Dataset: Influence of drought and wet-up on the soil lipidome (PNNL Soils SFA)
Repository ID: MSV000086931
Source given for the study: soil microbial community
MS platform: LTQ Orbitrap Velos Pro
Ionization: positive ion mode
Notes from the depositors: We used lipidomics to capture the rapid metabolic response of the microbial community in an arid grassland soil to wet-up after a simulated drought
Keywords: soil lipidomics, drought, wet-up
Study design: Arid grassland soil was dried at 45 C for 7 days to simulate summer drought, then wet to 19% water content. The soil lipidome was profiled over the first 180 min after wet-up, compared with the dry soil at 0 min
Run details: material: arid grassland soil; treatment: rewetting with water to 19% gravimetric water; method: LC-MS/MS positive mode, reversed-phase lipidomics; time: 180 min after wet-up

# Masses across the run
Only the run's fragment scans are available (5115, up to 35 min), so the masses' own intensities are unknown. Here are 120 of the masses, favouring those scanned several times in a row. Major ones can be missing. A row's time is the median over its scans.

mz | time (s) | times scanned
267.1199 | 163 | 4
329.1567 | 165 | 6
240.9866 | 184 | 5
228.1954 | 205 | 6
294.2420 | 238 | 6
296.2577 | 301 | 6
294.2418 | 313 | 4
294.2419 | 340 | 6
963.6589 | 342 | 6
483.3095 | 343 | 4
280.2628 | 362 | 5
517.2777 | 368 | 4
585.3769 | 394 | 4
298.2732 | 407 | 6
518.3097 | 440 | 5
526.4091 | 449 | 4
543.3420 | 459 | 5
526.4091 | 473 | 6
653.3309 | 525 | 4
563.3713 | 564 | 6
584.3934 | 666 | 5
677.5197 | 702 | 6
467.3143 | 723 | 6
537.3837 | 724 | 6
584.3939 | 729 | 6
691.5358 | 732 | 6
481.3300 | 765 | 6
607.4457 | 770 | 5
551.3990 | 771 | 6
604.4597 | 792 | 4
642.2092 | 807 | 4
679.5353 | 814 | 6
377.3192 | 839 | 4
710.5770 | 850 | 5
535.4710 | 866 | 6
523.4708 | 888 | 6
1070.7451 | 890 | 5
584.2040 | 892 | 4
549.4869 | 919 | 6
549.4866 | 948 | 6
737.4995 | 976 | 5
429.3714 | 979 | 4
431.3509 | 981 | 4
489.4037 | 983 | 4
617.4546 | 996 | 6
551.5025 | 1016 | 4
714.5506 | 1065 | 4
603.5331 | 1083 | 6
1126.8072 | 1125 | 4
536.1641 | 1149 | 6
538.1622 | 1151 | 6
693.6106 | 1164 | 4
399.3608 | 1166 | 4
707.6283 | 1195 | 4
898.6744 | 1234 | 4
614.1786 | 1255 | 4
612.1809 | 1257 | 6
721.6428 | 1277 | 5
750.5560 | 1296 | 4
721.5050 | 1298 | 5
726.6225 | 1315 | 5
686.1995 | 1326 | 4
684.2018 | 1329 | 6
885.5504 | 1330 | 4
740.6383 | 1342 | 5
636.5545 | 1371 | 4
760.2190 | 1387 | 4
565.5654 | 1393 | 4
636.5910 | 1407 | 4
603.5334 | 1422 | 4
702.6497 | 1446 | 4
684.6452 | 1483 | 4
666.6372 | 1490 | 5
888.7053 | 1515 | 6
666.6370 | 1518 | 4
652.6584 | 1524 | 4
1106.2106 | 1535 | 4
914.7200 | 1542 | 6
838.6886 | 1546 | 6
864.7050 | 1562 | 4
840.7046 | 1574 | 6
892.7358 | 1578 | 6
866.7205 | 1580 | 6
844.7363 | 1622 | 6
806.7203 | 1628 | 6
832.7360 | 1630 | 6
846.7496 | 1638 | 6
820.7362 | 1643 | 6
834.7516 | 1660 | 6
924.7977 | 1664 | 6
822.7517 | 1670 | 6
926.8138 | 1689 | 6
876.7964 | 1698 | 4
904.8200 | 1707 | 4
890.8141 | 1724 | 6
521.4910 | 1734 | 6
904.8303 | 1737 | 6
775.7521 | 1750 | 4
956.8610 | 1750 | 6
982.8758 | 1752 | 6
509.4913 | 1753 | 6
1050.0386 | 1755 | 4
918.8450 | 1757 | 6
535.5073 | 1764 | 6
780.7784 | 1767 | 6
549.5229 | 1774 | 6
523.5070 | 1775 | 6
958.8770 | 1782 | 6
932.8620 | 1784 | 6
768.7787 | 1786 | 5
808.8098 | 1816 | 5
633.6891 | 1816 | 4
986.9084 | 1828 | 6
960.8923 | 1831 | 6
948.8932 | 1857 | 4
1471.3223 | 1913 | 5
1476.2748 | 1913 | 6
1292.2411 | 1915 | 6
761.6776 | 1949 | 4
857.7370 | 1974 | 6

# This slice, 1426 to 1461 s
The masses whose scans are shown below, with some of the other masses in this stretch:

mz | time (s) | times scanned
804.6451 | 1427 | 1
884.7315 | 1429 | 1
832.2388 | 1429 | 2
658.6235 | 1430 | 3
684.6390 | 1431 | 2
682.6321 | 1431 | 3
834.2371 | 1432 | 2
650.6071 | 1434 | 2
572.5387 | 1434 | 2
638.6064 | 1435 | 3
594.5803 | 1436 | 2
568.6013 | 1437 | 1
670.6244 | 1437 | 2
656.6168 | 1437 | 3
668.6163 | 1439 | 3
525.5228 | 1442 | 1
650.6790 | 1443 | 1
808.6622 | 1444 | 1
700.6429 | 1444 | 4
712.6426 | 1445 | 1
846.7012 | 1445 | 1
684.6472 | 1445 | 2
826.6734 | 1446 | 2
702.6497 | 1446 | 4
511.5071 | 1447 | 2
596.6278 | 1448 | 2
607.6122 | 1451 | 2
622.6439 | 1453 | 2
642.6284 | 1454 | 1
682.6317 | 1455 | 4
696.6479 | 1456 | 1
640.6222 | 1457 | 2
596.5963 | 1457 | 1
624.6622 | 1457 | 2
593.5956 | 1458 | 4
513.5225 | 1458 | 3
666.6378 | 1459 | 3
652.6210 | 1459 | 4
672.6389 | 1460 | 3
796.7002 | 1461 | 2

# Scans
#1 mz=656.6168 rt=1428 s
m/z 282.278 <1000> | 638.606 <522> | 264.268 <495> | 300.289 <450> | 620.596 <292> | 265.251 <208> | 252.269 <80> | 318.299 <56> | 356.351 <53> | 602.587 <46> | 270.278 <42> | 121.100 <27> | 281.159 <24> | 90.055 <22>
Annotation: Tentatively the lipid Cer 40:0;O4 (C40H81NO5, [M+H]+). Estimated probability 0.55.
Annotated peaks: 252.269 = C17H34N+ | 264.268 = C18H34N+ | 265.251 = C18H33O+ | 270.278 = C17H36NO+ | 282.278 = C18H36NO+ | 300.289 = C18H38NO2+ | 318.299 = C18H40NO3+ | 356.351 = C22H46NO2+ | 602.587 = C40H76NO2+ (loss of 3 H2O) | 620.596 = C40H78NO3+ (loss of 2 H2O) | 638.606 = C40H80NO4+ (loss of H2O)

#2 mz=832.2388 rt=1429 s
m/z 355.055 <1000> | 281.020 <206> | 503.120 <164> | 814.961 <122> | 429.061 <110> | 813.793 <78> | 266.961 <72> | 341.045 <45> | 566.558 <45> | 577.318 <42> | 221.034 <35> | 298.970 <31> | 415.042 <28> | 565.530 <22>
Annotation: Likely siloxane background ion. A better scan would help confirm this. Estimated probability 0.93.

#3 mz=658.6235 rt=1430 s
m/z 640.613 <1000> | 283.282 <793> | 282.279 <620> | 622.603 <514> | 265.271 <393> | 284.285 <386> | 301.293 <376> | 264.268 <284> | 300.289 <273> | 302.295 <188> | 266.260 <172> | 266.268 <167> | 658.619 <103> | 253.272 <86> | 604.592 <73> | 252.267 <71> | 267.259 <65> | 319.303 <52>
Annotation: Best ion formula, uncertain: C40H82NO5+. The selected precursor is its M+2 isotope peak.

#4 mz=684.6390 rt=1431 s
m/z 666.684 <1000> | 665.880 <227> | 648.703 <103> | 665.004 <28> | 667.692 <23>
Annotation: Best ion formula, uncertain: C42H84NO5+. The selected precursor is its M+2 isotope peak.

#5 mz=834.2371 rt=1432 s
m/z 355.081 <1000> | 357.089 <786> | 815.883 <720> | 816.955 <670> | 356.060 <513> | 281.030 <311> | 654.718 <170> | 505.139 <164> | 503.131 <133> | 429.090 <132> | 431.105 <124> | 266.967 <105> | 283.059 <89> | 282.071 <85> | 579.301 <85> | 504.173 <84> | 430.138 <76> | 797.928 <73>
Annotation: Likely siloxane background ion. A better scan would help confirm this. Estimated probability 0.93.

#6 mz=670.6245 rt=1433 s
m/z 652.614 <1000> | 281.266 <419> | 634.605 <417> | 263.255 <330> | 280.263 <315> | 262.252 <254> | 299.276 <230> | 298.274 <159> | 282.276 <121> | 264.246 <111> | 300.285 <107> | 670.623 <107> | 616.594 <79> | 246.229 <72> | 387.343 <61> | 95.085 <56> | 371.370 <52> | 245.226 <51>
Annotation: Best ion formula, uncertain: C41H82NO5+. The selected precursor is its M+2 isotope peak.

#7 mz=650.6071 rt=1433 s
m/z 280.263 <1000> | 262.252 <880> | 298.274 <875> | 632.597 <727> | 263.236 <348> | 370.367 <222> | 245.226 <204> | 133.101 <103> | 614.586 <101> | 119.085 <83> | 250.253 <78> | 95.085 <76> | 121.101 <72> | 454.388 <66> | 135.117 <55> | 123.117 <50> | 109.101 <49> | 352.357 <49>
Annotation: The ion is C41H80NO4+. Estimated probability 1.00.
Annotated peaks: 95.085 = C7H11+ | 109.101 = C8H13+ | 119.085 = C9H11+ | 121.101 = C9H13+ | 123.117 = C9H15+ | 133.101 = C10H13+ | 135.117 = C10H15+ | 245.226 = C18H29+ | 250.253 = C17H32N+ | 262.252 = C18H32N+ | 263.236 = C18H31O+ | 280.263 = C18H34NO+ | 298.274 = C18H36NO2+ | 352.357 = C23H46NO+ | 370.367 = C23H48NO2+ | 454.388 = C27H52NO4+ | 614.586 = C41H76NO2+ (loss of 2 H2O) | 632.597 = C41H78NO3+ (loss of H2O)

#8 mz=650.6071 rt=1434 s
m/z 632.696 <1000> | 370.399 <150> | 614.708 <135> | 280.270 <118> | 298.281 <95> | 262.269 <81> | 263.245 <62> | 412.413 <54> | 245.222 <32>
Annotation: The ion is C41H80NO4+. A better scan would help confirm this. Some main peaks are unassigned, so the spectrum may be mixed.

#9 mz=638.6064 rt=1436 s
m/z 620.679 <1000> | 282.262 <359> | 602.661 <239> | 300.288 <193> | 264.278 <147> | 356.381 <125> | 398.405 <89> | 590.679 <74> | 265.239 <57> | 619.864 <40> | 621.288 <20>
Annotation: Best ion formula, uncertain: C40H80NO4+. Some main peaks are unassigned, so the spectrum may be mixed.

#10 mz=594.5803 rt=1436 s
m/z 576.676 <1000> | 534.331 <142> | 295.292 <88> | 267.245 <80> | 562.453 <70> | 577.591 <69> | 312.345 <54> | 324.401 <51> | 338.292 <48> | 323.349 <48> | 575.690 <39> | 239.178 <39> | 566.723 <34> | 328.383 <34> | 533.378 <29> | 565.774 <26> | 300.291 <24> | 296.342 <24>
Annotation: Best ion formula, uncertain: C38H76NO3+. A better scan would help confirm this.

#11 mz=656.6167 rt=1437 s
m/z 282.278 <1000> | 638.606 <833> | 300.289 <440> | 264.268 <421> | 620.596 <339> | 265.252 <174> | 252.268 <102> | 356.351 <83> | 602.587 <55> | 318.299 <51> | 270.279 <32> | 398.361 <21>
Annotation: Tentatively the lipid Cer 40:0;O4 (C40H81NO5, [M+H]+). Estimated probability 0.55.
Annotated peaks: 252.268 = C17H34N+ | 264.268 = C18H34N+ | 265.252 = C18H33O+ | 282.278 = C18H36NO+ | 300.289 = C18H38NO2+ | 318.299 = C18H40NO3+ | 356.351 = C22H46NO2+ | 602.587 = C40H76NO2+ (loss of 3 H2O) | 620.596 = C40H78NO3+ (loss of 2 H2O) | 638.606 = C40H80NO4+ (loss of H2O)

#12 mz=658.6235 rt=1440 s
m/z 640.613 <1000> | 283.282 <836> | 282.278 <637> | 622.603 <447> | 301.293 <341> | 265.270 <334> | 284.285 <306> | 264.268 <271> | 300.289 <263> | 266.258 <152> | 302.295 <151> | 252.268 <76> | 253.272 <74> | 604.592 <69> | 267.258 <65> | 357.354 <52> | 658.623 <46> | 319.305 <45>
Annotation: Best ion formula, uncertain: C40H82NO5+. The selected precursor is its M+2 isotope peak.

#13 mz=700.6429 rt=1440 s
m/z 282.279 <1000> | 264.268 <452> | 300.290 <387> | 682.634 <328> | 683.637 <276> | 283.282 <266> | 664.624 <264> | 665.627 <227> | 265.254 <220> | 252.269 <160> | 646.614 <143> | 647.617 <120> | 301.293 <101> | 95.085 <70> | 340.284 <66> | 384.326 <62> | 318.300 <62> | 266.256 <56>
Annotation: C42H86NO6+; most likely C42H85NO6 as [M+H]+. No structure assigned. Estimated probability 0.99.
Annotated peaks: 95.085 = C7H11+ | 252.269 = C17H34N+ | 264.268 = C18H34N+ | 282.279 = C18H36NO+ | 300.290 = C18H38NO2+ | 318.300 = C18H40NO3+ | 340.284 = C20H38NO3+ | 384.326 = C26H42NO+ | 646.614 = C42H80NO3+ (loss of 3 H2O) | 664.624 = C42H82NO4+ (loss of 2 H2O) | 682.634 = C42H84NO5+ (loss of H2O)

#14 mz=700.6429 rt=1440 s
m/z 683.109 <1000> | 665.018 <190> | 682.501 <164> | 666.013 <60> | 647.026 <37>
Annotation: The ion is C42H86NO6+. A better scan would help confirm this. Some main peaks are unassigned, so the spectrum may be mixed.

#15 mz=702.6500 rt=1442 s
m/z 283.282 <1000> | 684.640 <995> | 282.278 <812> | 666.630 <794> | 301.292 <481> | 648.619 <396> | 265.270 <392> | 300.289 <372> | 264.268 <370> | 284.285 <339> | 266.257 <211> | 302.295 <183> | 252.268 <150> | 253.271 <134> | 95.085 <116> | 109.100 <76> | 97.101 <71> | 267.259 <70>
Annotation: The ion is C42H86NO6+. The selected precursor is its M+2 isotope peak.

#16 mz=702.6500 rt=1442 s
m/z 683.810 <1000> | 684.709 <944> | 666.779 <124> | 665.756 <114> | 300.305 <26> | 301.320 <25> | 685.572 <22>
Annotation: Best ion formula, uncertain: C42H86NO6+. The selected precursor is its M+2 isotope peak.

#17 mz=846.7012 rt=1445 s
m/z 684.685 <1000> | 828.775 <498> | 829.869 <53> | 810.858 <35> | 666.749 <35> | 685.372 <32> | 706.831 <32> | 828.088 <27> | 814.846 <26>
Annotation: Best ion formula, uncertain: C48H96NO10+. A better scan would help confirm this. Estimated probability 0.72.
Annotated peaks: 684.685 = C43H90NO4+

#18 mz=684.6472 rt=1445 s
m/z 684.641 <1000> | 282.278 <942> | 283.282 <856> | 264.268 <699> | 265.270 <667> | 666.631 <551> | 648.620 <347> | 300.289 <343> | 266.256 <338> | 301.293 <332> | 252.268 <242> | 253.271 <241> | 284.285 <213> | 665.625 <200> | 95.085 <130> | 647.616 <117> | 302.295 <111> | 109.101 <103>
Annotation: Fragments with one fitting formula: 109.101 C8H13+, 95.085 C7H11+.

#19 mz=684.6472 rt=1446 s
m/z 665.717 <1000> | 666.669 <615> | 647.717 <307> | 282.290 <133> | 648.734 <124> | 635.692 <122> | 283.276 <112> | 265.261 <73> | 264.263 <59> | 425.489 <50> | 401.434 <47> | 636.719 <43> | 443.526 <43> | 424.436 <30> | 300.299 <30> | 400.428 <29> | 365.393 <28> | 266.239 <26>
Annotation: Best ion formula, uncertain: C42H86NO5+. A better scan would help confirm this. Some main peaks are unassigned, so the spectrum may be mixed.

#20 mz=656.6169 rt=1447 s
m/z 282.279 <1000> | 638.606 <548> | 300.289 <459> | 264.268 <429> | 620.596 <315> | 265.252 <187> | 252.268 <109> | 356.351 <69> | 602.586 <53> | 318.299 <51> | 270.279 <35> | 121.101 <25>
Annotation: Tentatively the lipid Cer 40:0;O4 (C40H81NO5, [M+H]+). Estimated probability 0.55.
Annotated peaks: 252.268 = C17H34N+ | 264.268 = C18H34N+ | 265.252 = C18H33O+ | 282.279 = C18H36NO+ | 300.289 = C18H38NO2+ | 318.299 = C18H40NO3+ | 356.351 = C22H46NO2+ | 602.586 = C40H76NO2+ (loss of 3 H2O) | 620.596 = C40H78NO3+ (loss of 2 H2O) | 638.606 = C40H80NO4+ (loss of H2O)

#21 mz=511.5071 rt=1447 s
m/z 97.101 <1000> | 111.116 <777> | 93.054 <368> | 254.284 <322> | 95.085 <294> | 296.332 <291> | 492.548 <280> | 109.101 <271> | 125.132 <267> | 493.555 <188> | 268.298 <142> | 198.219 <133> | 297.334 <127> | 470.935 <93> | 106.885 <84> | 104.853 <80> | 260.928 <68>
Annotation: Tentatively the lipid MG O-30:1 (C33H66O3, [M+H]+). Estimated probability 0.60.
Annotated peaks: 93.054 = C3H9O3+ | 95.085 = C7H11+ | 97.101 = C7H13+ | 109.101 = C8H13+ | 111.116 = C8H15+ | 125.132 = C9H17+

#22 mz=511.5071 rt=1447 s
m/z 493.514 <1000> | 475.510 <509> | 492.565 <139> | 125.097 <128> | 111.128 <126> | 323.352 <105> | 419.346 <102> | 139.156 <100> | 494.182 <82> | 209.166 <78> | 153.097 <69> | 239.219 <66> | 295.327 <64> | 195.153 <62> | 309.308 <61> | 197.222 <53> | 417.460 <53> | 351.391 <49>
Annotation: The ion is C33H67O3+. A better scan would help confirm this.

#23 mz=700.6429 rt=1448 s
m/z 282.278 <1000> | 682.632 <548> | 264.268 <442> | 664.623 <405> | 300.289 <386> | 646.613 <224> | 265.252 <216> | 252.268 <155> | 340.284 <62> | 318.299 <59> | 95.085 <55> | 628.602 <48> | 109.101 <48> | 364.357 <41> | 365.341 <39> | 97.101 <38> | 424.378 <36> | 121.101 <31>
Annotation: C42H86NO6+; most likely C42H85NO6 as [M+H]+. No structure assigned. Estimated probability 0.99.
Annotated peaks: 95.085 = C7H11+ | 109.101 = C8H13+ | 252.268 = C17H34N+ | 264.268 = C18H34N+ | 265.252 = C18H33O+ | 282.278 = C18H36NO+ | 300.289 = C18H38NO2+ | 318.299 = C18H40NO3+ | 340.284 = C20H38NO3+ | 364.357 = C24H46NO+ | 628.602 = C42H78NO2+ | 646.613 = C42H80NO3+ (loss of 3 H2O) | 664.623 = C42H82NO4+ (loss of 2 H2O) | 682.632 = C42H84NO5+ (loss of H2O)

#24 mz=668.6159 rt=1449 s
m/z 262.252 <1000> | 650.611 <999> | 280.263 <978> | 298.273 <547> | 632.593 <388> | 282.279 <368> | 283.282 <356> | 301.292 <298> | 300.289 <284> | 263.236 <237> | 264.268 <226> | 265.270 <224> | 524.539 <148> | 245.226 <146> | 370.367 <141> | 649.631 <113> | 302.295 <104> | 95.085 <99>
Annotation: Tentatively the lipid Cer 41:1;O4 (C41H81NO5, [M+H]+). Estimated probability 0.80.
Annotated peaks: 95.085 = C7H11+ | 245.226 = C18H29+ | 262.252 = C18H32N+ | 263.236 = C18H31O+ | 264.268 = C18H34N+ | 280.263 = C18H34NO+ | 282.279 = C18H36NO+ | 298.273 = C18H36NO2+ | 300.289 = C18H38NO2+ | 370.367 = C23H48NO2+ | 524.539 = C34H70NO2+ | 632.593 = C41H78NO3+ (loss of 2 H2O)

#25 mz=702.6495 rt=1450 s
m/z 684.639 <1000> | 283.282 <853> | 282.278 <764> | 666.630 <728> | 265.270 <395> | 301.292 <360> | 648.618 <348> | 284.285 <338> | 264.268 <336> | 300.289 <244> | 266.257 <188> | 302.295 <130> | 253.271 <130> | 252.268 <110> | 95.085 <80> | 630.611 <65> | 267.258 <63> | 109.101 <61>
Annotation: Best ion formula, uncertain: C42H86NO6+. The selected precursor is its M+2 isotope peak.

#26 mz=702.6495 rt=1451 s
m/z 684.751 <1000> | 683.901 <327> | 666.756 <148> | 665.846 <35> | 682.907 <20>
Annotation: The ion is C42H86NO6+. The selected precursor is its M+2 isotope peak.

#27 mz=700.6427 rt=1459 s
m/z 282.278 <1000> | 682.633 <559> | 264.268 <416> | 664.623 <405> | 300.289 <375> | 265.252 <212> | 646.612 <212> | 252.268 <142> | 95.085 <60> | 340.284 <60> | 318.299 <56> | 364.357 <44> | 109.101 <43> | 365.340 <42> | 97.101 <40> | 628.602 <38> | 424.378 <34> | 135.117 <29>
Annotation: C42H86NO6+; most likely C42H85NO6 as [M+H]+. No structure assigned. Estimated probability 0.99.
Annotated peaks: 95.085 = C7H11+ | 109.101 = C8H13+ | 252.268 = C17H34N+ | 264.268 = C18H34N+ | 265.252 = C18H33O+ | 282.278 = C18H36NO+ | 300.289 = C18H38NO2+ | 318.299 = C18H40NO3+ | 340.284 = C20H38NO3+ | 364.357 = C24H46NO+ | 365.340 = C24H45O2+ | 646.612 = C42H80NO3+ (loss of 3 H2O) | 664.623 = C42H82NO4+ (loss of 2 H2O) | 682.633 = C42H84NO5+ (loss of H2O)

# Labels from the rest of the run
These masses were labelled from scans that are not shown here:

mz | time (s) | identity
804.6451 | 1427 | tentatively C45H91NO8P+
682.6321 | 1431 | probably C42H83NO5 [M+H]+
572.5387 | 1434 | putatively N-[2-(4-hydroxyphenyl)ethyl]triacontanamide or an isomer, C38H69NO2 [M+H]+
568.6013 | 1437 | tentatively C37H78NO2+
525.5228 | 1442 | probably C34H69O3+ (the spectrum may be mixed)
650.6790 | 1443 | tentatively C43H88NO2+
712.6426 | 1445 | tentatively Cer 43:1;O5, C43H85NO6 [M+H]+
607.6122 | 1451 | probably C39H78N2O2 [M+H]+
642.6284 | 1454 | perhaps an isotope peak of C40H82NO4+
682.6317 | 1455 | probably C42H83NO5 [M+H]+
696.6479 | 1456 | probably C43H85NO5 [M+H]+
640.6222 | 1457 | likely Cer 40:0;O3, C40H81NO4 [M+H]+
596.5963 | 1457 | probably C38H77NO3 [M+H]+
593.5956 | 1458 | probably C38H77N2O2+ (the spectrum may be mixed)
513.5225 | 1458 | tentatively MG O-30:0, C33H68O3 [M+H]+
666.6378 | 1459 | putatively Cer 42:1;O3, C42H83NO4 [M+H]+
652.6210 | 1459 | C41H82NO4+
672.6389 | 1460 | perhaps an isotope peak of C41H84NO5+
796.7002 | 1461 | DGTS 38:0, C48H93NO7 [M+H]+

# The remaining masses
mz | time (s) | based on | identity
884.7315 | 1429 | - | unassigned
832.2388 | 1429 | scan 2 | probably a siloxane background ion
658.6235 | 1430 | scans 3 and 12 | perhaps an isotope peak of C40H82NO5+
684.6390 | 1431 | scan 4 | perhaps an isotope peak of C42H84NO5+
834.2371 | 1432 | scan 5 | probably a siloxane background ion
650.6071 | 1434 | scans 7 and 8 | C41H80NO4+
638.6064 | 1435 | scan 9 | tentatively C40H80NO4+ (the spectrum may be mixed)
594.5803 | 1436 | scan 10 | tentatively C38H76NO3+
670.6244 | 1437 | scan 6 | perhaps an isotope peak of C41H82NO5+
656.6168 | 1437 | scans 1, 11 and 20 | tentatively Cer 40:0;O4, C40H81NO5 [M+H]+
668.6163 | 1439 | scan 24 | tentatively Cer 41:1;O4, C41H81NO5 [M+H]+
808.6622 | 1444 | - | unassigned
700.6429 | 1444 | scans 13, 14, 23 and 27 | probably C42H85NO6 [M+H]+
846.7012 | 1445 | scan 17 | tentatively C48H96NO10+
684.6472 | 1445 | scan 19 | tentatively C42H86NO5+ (the spectrum may be mixed)
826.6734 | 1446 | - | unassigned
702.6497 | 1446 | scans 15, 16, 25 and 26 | perhaps an isotope peak of C42H86NO6+
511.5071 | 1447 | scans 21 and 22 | tentatively MG O-30:1, C33H66O3 [M+H]+
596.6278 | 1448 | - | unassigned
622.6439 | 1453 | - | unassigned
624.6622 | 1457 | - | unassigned